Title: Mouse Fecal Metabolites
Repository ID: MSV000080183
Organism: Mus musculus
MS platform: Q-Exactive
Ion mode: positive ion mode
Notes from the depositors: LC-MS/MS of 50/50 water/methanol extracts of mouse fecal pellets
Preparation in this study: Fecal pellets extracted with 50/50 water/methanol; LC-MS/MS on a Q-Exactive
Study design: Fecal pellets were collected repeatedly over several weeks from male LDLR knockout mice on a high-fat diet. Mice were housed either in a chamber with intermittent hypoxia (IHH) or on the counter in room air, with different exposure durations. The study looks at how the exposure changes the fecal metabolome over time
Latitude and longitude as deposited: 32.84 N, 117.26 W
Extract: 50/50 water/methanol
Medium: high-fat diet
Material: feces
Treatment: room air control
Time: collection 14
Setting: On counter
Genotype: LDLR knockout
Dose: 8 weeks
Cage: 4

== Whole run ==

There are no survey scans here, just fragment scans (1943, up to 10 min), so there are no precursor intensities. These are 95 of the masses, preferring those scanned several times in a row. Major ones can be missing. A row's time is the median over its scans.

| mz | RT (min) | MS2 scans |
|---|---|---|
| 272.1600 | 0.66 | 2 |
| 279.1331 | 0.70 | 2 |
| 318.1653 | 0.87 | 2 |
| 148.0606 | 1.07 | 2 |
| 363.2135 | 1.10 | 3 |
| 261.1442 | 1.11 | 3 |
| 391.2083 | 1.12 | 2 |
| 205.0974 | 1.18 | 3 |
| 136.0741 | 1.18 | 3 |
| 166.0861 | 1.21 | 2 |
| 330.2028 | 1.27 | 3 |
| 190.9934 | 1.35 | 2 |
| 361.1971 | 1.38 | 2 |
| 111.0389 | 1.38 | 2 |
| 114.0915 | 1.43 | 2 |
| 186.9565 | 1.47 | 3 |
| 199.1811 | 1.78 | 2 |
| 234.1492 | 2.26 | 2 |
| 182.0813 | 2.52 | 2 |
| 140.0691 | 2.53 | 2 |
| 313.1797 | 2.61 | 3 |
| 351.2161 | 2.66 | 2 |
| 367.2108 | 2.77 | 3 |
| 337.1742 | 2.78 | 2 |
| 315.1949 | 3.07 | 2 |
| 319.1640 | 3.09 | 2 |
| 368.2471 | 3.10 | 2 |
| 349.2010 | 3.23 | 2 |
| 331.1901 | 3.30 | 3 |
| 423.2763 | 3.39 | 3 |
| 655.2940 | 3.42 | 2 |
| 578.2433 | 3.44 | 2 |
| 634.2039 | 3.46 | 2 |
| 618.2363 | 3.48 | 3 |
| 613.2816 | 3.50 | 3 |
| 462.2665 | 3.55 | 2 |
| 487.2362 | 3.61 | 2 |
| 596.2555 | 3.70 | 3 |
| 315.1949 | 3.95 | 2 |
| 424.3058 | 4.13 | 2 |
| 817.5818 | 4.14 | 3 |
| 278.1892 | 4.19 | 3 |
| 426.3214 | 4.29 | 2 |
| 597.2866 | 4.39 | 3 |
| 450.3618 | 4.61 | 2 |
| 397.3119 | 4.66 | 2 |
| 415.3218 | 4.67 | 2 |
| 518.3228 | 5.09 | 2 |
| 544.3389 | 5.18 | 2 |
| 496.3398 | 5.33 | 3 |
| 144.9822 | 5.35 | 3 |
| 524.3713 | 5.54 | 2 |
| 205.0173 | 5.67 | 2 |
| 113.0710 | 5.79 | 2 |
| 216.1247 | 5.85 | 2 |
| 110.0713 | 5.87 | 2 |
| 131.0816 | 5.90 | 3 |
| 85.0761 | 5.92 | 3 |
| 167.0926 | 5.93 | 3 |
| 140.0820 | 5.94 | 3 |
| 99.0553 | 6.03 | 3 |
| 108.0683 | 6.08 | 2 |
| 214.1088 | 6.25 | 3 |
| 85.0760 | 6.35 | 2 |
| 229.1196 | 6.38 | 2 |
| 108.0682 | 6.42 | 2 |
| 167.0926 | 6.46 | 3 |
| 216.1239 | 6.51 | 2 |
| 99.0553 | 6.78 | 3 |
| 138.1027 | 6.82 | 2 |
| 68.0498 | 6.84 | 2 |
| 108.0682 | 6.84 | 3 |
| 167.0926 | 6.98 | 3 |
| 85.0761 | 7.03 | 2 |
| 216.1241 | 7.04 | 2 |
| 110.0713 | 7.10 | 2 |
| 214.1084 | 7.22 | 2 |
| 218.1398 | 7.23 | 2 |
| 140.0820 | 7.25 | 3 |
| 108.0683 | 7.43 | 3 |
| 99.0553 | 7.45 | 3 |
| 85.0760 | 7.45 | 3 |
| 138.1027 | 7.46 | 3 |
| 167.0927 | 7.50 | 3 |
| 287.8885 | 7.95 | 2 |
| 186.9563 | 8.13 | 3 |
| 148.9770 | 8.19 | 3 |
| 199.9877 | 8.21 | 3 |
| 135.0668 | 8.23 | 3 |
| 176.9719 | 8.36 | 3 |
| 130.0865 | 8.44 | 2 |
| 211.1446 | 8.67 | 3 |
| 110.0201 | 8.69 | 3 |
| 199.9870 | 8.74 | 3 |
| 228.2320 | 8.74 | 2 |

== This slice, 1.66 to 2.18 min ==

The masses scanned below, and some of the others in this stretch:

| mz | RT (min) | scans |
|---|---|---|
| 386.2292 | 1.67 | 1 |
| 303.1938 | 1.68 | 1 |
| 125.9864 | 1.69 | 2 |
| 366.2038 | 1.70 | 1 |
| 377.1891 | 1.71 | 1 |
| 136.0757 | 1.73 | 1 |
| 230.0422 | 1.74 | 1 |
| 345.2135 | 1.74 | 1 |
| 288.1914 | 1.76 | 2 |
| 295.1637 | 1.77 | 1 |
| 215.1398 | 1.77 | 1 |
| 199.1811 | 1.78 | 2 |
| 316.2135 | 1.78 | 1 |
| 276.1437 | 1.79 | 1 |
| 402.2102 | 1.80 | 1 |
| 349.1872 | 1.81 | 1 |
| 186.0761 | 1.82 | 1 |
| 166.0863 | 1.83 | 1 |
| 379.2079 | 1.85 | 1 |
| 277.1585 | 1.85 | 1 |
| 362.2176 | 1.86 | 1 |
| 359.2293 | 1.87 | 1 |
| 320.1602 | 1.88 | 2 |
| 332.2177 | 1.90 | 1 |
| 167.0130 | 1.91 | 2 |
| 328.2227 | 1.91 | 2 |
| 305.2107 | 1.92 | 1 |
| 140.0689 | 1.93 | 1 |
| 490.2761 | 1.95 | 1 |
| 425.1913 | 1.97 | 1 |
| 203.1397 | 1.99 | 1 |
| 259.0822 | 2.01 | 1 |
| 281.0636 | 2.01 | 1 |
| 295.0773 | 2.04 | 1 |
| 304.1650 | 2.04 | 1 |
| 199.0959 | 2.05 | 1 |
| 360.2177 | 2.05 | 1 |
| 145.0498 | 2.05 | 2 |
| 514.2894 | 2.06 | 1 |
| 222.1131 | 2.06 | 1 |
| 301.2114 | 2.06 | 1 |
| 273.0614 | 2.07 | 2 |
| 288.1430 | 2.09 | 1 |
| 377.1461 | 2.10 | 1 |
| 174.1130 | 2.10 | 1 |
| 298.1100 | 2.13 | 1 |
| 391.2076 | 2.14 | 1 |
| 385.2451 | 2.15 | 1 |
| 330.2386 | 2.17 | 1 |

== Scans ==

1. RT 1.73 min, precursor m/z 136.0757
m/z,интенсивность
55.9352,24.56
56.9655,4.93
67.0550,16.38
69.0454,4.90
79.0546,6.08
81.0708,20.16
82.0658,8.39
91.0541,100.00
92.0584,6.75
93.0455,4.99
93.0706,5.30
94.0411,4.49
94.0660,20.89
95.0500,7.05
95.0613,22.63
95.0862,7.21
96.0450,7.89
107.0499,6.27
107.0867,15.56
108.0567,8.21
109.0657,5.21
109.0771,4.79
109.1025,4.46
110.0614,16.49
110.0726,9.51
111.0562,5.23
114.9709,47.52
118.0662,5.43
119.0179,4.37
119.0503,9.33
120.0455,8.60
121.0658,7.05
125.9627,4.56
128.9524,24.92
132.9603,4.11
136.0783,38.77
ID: Tentative composition C8H10NO+. Possibly formed in the source. Confidence 0.76.
Peaks: 67.0550 C5H7+ | 79.0546 C6H7+ | 81.0708 C6H9+ | 82.0658 C5H8N+ | 91.0541 C7H7+ | 93.0706 C7H9+ | 94.0660 C6H8N+ | 95.0500 C6H7O+ | 96.0450 C5H6NO+ | 107.0499 C7H7O+ | 109.0657 C7H9O+ | 118.0662 C8H8N+ | 119.0503 C8H7O+ | 120.0455 C7H6NO+

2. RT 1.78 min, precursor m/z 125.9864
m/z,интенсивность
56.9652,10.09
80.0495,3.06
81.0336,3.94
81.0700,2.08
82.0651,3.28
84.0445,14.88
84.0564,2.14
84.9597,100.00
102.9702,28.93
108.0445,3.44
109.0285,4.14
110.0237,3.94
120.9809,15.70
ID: Reads as calcium adduct ion (CaC3H4NO2+). Confidence 0.65.

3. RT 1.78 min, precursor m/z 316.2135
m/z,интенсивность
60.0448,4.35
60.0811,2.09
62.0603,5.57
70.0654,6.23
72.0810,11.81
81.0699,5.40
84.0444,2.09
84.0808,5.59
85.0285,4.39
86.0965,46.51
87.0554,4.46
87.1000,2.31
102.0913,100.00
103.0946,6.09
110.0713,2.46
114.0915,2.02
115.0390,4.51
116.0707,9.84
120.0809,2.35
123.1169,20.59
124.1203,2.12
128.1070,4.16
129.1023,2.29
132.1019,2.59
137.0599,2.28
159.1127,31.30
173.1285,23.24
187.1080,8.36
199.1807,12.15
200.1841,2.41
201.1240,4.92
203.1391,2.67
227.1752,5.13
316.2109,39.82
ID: Tentative composition C16H30NO5+. The call may need more than this one scan. Confidence 0.72.
Possible structures for C16H29NO5 [M+H]+ (probability): 0.39 COC(=O)CCC(=O)OCCN1C(C)(C)CC(O)CC1(C)C | 0.06 C=C(CC(=O)OC)OOCCN1C(C)(C)CC(O)CC1(C)C | 0.55 other
Peaks: 60.0448 C2H6NO+ | 62.0603 C2H8NO+ | 70.0654 C4H8N+ | 72.0810 C4H10N+ | 81.0699 C6H9+ | 84.0808 C5H10N+ | 85.0285 C4H5O2+ | 86.0965 C5H12N+ | 102.0913 C5H12NO+ | 115.0390 C5H7O3+ | 116.0707 C5H10NO2+ | 123.1169 C9H15+ | 128.1070 C7H14NO+ | 316.2109 precursor

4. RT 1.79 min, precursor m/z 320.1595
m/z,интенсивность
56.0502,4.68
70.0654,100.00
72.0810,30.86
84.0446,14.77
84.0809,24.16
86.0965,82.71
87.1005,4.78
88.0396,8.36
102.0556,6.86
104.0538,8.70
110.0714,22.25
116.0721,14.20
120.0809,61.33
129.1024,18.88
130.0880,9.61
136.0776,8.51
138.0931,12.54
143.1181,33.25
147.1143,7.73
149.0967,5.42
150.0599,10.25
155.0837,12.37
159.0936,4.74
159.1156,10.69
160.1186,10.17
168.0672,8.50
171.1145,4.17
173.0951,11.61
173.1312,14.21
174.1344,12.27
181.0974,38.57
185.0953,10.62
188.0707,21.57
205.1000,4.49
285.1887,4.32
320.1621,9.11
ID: Tentatively Pro-Gly-Phe, O=C(CNC(=O)C1CCCN1)NC(Cc1ccccc1)C(=O)O or a related isomer (C16H21N3O4, [M+H]+). A better scan would help confirm this. Confidence 0.56.
Peaks: 56.0502 C3H6N+ | 70.0654 C4H8N+ | 72.0810 C4H10N+ | 84.0446 C4H6NO+ | 84.0809 C5H10N+ | 86.0965 C5H12N+ | 88.0396 C3H6NO2+ | 102.0556 C4H8NO2+ | 110.0714 C5H8N3+ | 120.0809 C8H10N+ | 129.1024 C6H13N2O+ | 143.1181 C7H15N2O+ | 149.0967 C10H13O+ | 173.1312 C13H17+ | 181.0974 C9H13N2O2+ | 185.0953 C13H13O+ | 188.0707 C11H10NO2+ | 320.1621 precursor

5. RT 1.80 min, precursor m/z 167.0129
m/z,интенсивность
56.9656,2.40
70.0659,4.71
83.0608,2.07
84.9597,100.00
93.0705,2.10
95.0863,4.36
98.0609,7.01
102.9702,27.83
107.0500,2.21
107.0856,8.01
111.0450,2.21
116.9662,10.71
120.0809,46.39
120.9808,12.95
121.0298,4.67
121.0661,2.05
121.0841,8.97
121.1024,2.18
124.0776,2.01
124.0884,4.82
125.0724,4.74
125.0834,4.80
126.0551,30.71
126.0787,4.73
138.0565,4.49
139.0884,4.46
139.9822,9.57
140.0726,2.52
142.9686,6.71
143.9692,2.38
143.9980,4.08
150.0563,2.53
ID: Likely inorganic or metal-containing ion. A better scan would help confirm this. Confidence 0.78.

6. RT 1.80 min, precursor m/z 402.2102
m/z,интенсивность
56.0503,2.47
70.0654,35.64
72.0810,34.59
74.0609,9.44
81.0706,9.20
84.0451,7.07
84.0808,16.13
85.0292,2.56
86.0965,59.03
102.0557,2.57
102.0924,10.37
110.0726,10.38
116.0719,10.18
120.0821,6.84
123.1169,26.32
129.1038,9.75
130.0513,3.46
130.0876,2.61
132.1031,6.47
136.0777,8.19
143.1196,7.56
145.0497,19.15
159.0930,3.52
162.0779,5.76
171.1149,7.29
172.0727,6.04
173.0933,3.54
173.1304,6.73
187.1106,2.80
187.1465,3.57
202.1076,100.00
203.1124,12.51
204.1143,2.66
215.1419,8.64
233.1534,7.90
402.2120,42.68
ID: C19H32NO8+; most likely C19H31NO8 as [M+H]+. No structure assigned. Confidence 0.86. Likely class: Carboxylic acids and derivatives. A better scan would help confirm this.
Possible structures for C19H31NO8 [M+H]+ (probability): 0.18 CC1(C)CC(OC(=O)CCC(=O)O)CC(C)(C)N1CCOC(=O)CCC(=O)O (in silico) | 0.82 other
Peaks: 70.0654 C4H8N+ | 72.0810 C4H10N+ | 74.0609 C3H8NO+ | 81.0706 C6H9+ | 84.0451 C4H6NO+ | 84.0808 C5H10N+ | 86.0965 C5H12N+ | 102.0924 C5H12NO+ | 123.1169 C9H15+ | 132.1031 C6H14NO2+ | 145.0497 C6H9O4+ | 202.1076 C9H16NO4+ | 215.1419 C15H19O+ | 233.1534 C15H21O2+ | 402.2120 precursor

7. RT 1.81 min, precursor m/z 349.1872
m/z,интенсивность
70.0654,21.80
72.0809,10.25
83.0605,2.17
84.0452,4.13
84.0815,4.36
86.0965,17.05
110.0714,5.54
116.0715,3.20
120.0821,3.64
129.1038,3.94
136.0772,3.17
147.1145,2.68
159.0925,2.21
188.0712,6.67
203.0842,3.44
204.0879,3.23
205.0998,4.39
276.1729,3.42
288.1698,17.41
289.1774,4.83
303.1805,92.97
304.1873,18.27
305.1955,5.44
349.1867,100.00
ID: Precursor loses CH2O2 to 303.1805. By mass alone: 86.0965 C5H12N+, 72.0809 C4H10N+, 70.0654 C4H8N+. Often a marker: 86.0965 (leucine or isoleucine immonium), 70.0654 (proline immonium); isomers are possible. Formula candidates: C17H25N4O4+, score 0.40. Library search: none.

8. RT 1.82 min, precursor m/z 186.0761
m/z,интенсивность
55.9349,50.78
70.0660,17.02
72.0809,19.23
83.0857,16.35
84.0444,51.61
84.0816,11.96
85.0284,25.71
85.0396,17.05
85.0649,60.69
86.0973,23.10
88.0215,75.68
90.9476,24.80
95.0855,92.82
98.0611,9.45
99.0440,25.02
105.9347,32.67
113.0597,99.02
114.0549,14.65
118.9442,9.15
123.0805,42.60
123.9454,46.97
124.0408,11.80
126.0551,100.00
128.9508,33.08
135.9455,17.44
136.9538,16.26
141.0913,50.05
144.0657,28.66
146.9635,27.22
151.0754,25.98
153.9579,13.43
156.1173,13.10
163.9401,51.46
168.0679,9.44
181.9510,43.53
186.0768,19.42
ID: The ion is C8H12NO4+.

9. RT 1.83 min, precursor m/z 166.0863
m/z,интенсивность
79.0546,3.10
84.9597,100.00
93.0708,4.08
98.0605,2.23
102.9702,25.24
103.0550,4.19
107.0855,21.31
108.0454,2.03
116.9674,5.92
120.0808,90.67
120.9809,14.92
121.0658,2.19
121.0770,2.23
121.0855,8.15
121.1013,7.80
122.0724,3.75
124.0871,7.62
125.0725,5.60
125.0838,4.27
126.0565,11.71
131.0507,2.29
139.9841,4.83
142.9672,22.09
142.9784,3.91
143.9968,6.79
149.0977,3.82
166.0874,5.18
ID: Tentatively Phenylalanine, NC(Cc1ccccc1)C(=O)O (C9H11NO2, [M+H]+). Much of the strong signal is not assigned to this ion.

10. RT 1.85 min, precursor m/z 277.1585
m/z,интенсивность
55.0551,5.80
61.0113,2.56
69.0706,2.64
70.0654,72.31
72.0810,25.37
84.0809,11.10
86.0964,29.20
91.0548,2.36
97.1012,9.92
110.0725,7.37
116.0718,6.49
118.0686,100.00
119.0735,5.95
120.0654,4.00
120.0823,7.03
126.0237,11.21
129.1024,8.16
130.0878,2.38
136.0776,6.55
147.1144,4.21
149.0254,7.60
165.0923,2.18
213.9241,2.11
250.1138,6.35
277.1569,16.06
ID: C12H25N2O3S+; most likely C12H24N2O3S as [M+H]+. No structure assigned. Confidence 0.94. Likely class: Carboxylic acids and derivatives.
Peaks: 55.0551 C4H7+ | 70.0654 C4H8N+ | 72.0810 C4H10N+ | 84.0809 C5H10N+ | 86.0964 C5H12N+ | 97.1012 C7H13+ | 116.0718 C5H10NO2+ | 118.0686 C5H12NS+ | 120.0654 C4H10NO3+ | 126.0237 C5H6N2S+• | 129.1024 C6H13N2O+ | 277.1569 precursor

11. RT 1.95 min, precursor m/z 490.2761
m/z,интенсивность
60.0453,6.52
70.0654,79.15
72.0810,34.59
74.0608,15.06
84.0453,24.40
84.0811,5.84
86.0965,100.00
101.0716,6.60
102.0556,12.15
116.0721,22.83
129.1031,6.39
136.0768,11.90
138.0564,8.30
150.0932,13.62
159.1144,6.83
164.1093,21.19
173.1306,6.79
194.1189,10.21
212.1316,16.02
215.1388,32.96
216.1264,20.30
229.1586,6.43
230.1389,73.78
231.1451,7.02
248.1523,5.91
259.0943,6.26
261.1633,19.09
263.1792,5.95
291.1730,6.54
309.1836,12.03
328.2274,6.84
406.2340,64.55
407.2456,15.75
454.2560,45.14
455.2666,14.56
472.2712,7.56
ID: Precursor loses 2 H2O to 454.2560. By mass alone: 136.0768 C8H10NO+, 129.1031 C6H13N2O+, 102.0556 C4H8NO2+, 101.0716 C4H9N2O+, 86.0965 C5H12N+, 84.0811 C5H10N+, 84.0453 C4H6NO+, 74.0608 C3H8NO+, 72.0810 C4H10N+, 70.0654 C4H8N+, 60.0453 C2H6NO+. Often a marker: 86.0965 (leucine or isoleucine immonium), 84.0453 (glutamate or glutamine fragment), 70.0654 (proline immonium); isomers are possible. No confident formula. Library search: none.

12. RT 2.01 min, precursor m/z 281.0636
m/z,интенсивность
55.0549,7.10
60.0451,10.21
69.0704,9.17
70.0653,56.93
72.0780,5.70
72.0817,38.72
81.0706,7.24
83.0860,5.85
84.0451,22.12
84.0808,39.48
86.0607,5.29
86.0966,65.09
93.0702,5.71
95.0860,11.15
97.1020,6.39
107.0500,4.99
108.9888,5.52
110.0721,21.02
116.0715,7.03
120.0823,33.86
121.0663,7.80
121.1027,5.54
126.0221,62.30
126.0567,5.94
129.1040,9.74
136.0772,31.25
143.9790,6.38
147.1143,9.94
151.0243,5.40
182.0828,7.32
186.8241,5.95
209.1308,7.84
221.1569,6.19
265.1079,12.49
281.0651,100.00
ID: Tentative composition C12H10N4NaO3+. Another ion of the same compound would help confirm this.

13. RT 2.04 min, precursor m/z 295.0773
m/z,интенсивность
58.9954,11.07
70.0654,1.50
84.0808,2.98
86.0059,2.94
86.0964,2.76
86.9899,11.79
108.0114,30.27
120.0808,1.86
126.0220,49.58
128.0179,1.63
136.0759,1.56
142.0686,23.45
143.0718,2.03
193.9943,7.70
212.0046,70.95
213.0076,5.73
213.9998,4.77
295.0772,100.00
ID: C10H19N2O4S2+; most likely C10H18N2O4S2 as [M+H]+. No structure assigned. Confidence 0.81. Likely class: Carboxylic acids and derivatives.
Possible structures for C10H18N2O4S2 [M+H]+ (probability): 0.48 CCC(C)C1=NC(C(=O)NCCS(=O)(=O)O)CS1 | 0.52 other
Peaks: 58.9954 C2H3S+ | 84.0808 C5H10N+ | 86.0059 C3H4NS+ | 86.9899 C3H3OS+ | 108.0114 C2H6NO2S+ | 126.0220 C2H8NO3S+ | 142.0686 C7H12NS+ | 193.9943 C5H8NO3S2+ | 212.0046 C5H10NO4S2+ | 213.9998 C8H8NO2S2+ | 295.0772 precursor

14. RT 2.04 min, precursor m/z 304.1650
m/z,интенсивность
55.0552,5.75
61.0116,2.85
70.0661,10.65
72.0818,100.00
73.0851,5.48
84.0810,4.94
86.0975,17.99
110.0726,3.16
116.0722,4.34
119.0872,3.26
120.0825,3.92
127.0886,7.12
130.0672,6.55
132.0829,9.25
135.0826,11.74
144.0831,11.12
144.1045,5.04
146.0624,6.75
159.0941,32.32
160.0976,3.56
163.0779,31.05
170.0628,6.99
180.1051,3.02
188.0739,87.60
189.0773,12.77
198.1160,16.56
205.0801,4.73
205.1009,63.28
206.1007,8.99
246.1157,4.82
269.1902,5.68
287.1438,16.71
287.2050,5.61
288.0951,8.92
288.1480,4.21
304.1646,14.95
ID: Tentative composition C16H22N3O3+. A better scan would help confirm this. Much of the strong signal is not assigned to this ion.

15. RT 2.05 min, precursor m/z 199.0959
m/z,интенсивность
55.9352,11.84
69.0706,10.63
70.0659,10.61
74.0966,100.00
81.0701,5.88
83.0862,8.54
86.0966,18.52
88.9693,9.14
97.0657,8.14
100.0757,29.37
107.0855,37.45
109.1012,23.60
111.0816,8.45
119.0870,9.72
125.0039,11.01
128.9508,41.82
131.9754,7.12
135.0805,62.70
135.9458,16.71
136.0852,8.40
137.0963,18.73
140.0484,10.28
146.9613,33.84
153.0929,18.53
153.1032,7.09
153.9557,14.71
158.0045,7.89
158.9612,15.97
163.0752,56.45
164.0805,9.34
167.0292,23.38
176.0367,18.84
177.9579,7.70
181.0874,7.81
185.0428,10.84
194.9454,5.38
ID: Precursor loses 2 H2O to 163.0752, CH2O2 + H2O to 135.0805. By mass alone: 153.1032 C8H13N2O+, 111.0816 C7H11O+, 109.1012 C8H13+, 107.0855 C8H11+, 97.0657 C6H9O+, 83.0862 C6H11+, 81.0701 C6H9+, 70.0659 C4H8N+, 69.0706 C5H9+. No confident formula. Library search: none.

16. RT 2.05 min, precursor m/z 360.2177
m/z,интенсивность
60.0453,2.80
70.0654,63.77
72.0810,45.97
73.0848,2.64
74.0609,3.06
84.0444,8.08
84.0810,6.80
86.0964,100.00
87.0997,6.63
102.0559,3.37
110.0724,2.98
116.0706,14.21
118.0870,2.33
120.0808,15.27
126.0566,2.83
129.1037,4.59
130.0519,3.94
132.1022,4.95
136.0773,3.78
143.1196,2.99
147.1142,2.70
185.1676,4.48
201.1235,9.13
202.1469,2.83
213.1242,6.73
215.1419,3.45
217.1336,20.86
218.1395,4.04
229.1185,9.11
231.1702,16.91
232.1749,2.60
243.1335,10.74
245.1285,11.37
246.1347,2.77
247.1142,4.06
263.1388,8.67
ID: By mass alone: 120.0808 C8H10N+, 116.0706 C5H10NO2+, 86.0964 C5H12N+, 84.0810 C5H10N+, 84.0444 C4H6NO+, 72.0810 C4H10N+, 70.0654 C4H8N+. Often a marker: 120.0808 (phenylalanine immonium), 86.0964 (leucine or isoleucine immonium), 70.0654 (proline immonium); isomers are possible. No confident formula. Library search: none.

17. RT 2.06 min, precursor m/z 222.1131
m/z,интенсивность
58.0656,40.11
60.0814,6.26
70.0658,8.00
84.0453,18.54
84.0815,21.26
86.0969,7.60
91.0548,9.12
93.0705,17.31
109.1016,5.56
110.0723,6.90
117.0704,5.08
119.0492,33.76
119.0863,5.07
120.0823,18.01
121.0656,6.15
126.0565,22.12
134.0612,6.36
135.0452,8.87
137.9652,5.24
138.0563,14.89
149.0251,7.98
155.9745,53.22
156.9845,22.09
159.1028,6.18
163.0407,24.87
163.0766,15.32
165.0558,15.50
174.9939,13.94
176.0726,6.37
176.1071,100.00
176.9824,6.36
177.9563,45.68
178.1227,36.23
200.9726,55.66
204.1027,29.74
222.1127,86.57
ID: Tentative composition C12H16NO3+. Confidence 0.54.
Peaks: 58.0656 C3H8N+ | 60.0814 C3H10N+ | 70.0658 C4H8N+ | 84.0453 C4H6NO+ | 84.0815 C5H10N+ | 86.0969 C5H12N+ | 91.0548 C7H7+ | 93.0705 C7H9+ | 109.1016 C8H13+ | 117.0704 C9H9+ | 119.0492 C8H7O+ | 119.0863 C9H11+ | 121.0656 C8H9O+ | 134.0612 C8H8NO+ | 135.0452 C8H7O2+ | 163.0766 C10H11O2+ | 165.0558 C9H9O3+ | 176.1071 C11H14NO+ | 178.1227 C11H16NO+ | 204.1027 C12H14NO2+ | 222.1127 precursor

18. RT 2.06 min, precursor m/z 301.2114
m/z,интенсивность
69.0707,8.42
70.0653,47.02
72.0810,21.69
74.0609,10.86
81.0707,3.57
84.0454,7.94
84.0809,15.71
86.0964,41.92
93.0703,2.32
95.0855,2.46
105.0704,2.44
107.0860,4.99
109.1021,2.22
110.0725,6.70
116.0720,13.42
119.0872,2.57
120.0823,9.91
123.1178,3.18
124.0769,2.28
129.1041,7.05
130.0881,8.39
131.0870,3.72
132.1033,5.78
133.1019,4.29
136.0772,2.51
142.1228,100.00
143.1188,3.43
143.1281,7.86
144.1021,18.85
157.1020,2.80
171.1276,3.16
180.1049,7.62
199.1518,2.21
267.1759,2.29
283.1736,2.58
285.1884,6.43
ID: C15H29N2O4+; most likely C15H28N2O4 as [M+H]+. No structure assigned. Confidence 0.97. Likely class: Carboxylic acids and derivatives.
Peaks: 69.0707 C5H9+ | 70.0653 C4H8N+ | 72.0810 C4H10N+ | 74.0609 C3H8NO+ | 84.0454 C4H6NO+ | 84.0809 C5H10N+ | 86.0964 C5H12N+ | 107.0860 C8H11+ | 133.1019 C10H13+ | 142.1228 C8H16NO+ | 144.1021 C7H14NO2+

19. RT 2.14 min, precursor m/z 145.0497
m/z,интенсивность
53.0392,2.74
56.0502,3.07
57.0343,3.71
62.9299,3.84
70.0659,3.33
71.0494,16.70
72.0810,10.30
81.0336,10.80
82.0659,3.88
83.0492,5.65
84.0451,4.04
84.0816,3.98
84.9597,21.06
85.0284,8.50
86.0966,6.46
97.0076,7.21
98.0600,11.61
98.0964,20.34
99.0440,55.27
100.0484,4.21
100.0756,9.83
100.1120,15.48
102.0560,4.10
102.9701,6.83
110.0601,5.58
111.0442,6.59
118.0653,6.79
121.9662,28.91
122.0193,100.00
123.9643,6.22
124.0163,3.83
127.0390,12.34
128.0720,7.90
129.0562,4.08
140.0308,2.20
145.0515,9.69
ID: The ion is C6H9O4+. Much of the strong signal is not assigned to this ion.

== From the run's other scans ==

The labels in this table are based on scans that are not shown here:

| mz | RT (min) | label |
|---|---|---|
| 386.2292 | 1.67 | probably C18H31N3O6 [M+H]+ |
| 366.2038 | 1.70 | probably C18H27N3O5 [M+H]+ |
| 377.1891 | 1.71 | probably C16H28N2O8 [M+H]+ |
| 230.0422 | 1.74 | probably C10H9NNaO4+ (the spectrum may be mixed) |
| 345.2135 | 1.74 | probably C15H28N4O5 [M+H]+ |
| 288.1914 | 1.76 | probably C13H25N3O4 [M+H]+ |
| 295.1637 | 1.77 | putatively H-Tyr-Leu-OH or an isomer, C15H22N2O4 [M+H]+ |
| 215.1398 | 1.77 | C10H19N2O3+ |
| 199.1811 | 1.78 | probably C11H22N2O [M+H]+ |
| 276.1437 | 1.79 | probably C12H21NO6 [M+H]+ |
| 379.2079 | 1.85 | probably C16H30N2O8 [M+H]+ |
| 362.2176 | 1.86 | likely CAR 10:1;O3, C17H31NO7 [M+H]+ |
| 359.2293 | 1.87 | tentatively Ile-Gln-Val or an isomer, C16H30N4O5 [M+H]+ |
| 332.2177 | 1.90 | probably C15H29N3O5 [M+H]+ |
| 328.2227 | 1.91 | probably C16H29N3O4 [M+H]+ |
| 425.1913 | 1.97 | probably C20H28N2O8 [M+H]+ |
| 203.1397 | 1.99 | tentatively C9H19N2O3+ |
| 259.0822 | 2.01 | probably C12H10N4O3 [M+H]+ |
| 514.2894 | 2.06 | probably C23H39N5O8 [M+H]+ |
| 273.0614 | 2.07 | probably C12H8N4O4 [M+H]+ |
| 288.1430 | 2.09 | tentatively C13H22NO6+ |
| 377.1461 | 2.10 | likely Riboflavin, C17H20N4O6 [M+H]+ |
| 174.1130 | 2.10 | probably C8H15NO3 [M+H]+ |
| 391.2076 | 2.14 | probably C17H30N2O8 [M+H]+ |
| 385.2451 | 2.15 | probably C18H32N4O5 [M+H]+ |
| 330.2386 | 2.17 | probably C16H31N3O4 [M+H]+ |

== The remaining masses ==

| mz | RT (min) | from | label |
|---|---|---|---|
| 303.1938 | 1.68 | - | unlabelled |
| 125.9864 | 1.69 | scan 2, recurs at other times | probably a calcium adduct ion (perhaps background, or a peak's tail) |
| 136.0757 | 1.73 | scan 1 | tentatively C8H10NO+ |
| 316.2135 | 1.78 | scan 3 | tentatively C16H30NO5+ |
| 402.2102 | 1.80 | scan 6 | probably C19H31NO8 [M+H]+ |
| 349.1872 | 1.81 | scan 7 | unlabelled |
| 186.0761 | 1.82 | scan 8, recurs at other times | probably C8H12NO4+ (perhaps background, or a peak's tail) |
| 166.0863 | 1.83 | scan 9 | tentatively Phenylalanine, C9H11NO2 [M+H]+ (the spectrum may be mixed) |
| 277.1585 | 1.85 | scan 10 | probably C12H24N2O3S [M+H]+ |
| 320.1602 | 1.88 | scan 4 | tentatively Pro-Gly-Phe or an isomer, C16H21N3O4 [M+H]+ |
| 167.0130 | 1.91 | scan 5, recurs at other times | probably an inorganic or metal-containing ion (perhaps background, or a peak's tail) |
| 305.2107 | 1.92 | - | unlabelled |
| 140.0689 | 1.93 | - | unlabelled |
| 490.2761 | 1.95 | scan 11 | unlabelled |
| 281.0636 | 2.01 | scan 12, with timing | probably [M+Na]+ of the molecule that gives 259.0822 (C12H10N4O3) |
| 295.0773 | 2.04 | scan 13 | probably C10H18N2O4S2 [M+H]+ |
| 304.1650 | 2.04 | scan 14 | tentatively C16H22N3O3+ (the spectrum may be mixed) |
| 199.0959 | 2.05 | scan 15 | unlabelled |
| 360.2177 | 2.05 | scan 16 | unlabelled |
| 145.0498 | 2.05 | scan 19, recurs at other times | probably C6H9O4+ (the spectrum may be mixed) (perhaps background, or a peak's tail) |
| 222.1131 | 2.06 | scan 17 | tentatively C12H16NO3+ |
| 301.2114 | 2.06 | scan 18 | probably C15H28N2O4 [M+H]+ |
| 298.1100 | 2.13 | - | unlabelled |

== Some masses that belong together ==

- At 2.01 min, 2 masses probably come from one molecule, C12H10N4O3: 259.0822 [M+H]+ and 281.0636 [M+Na]+.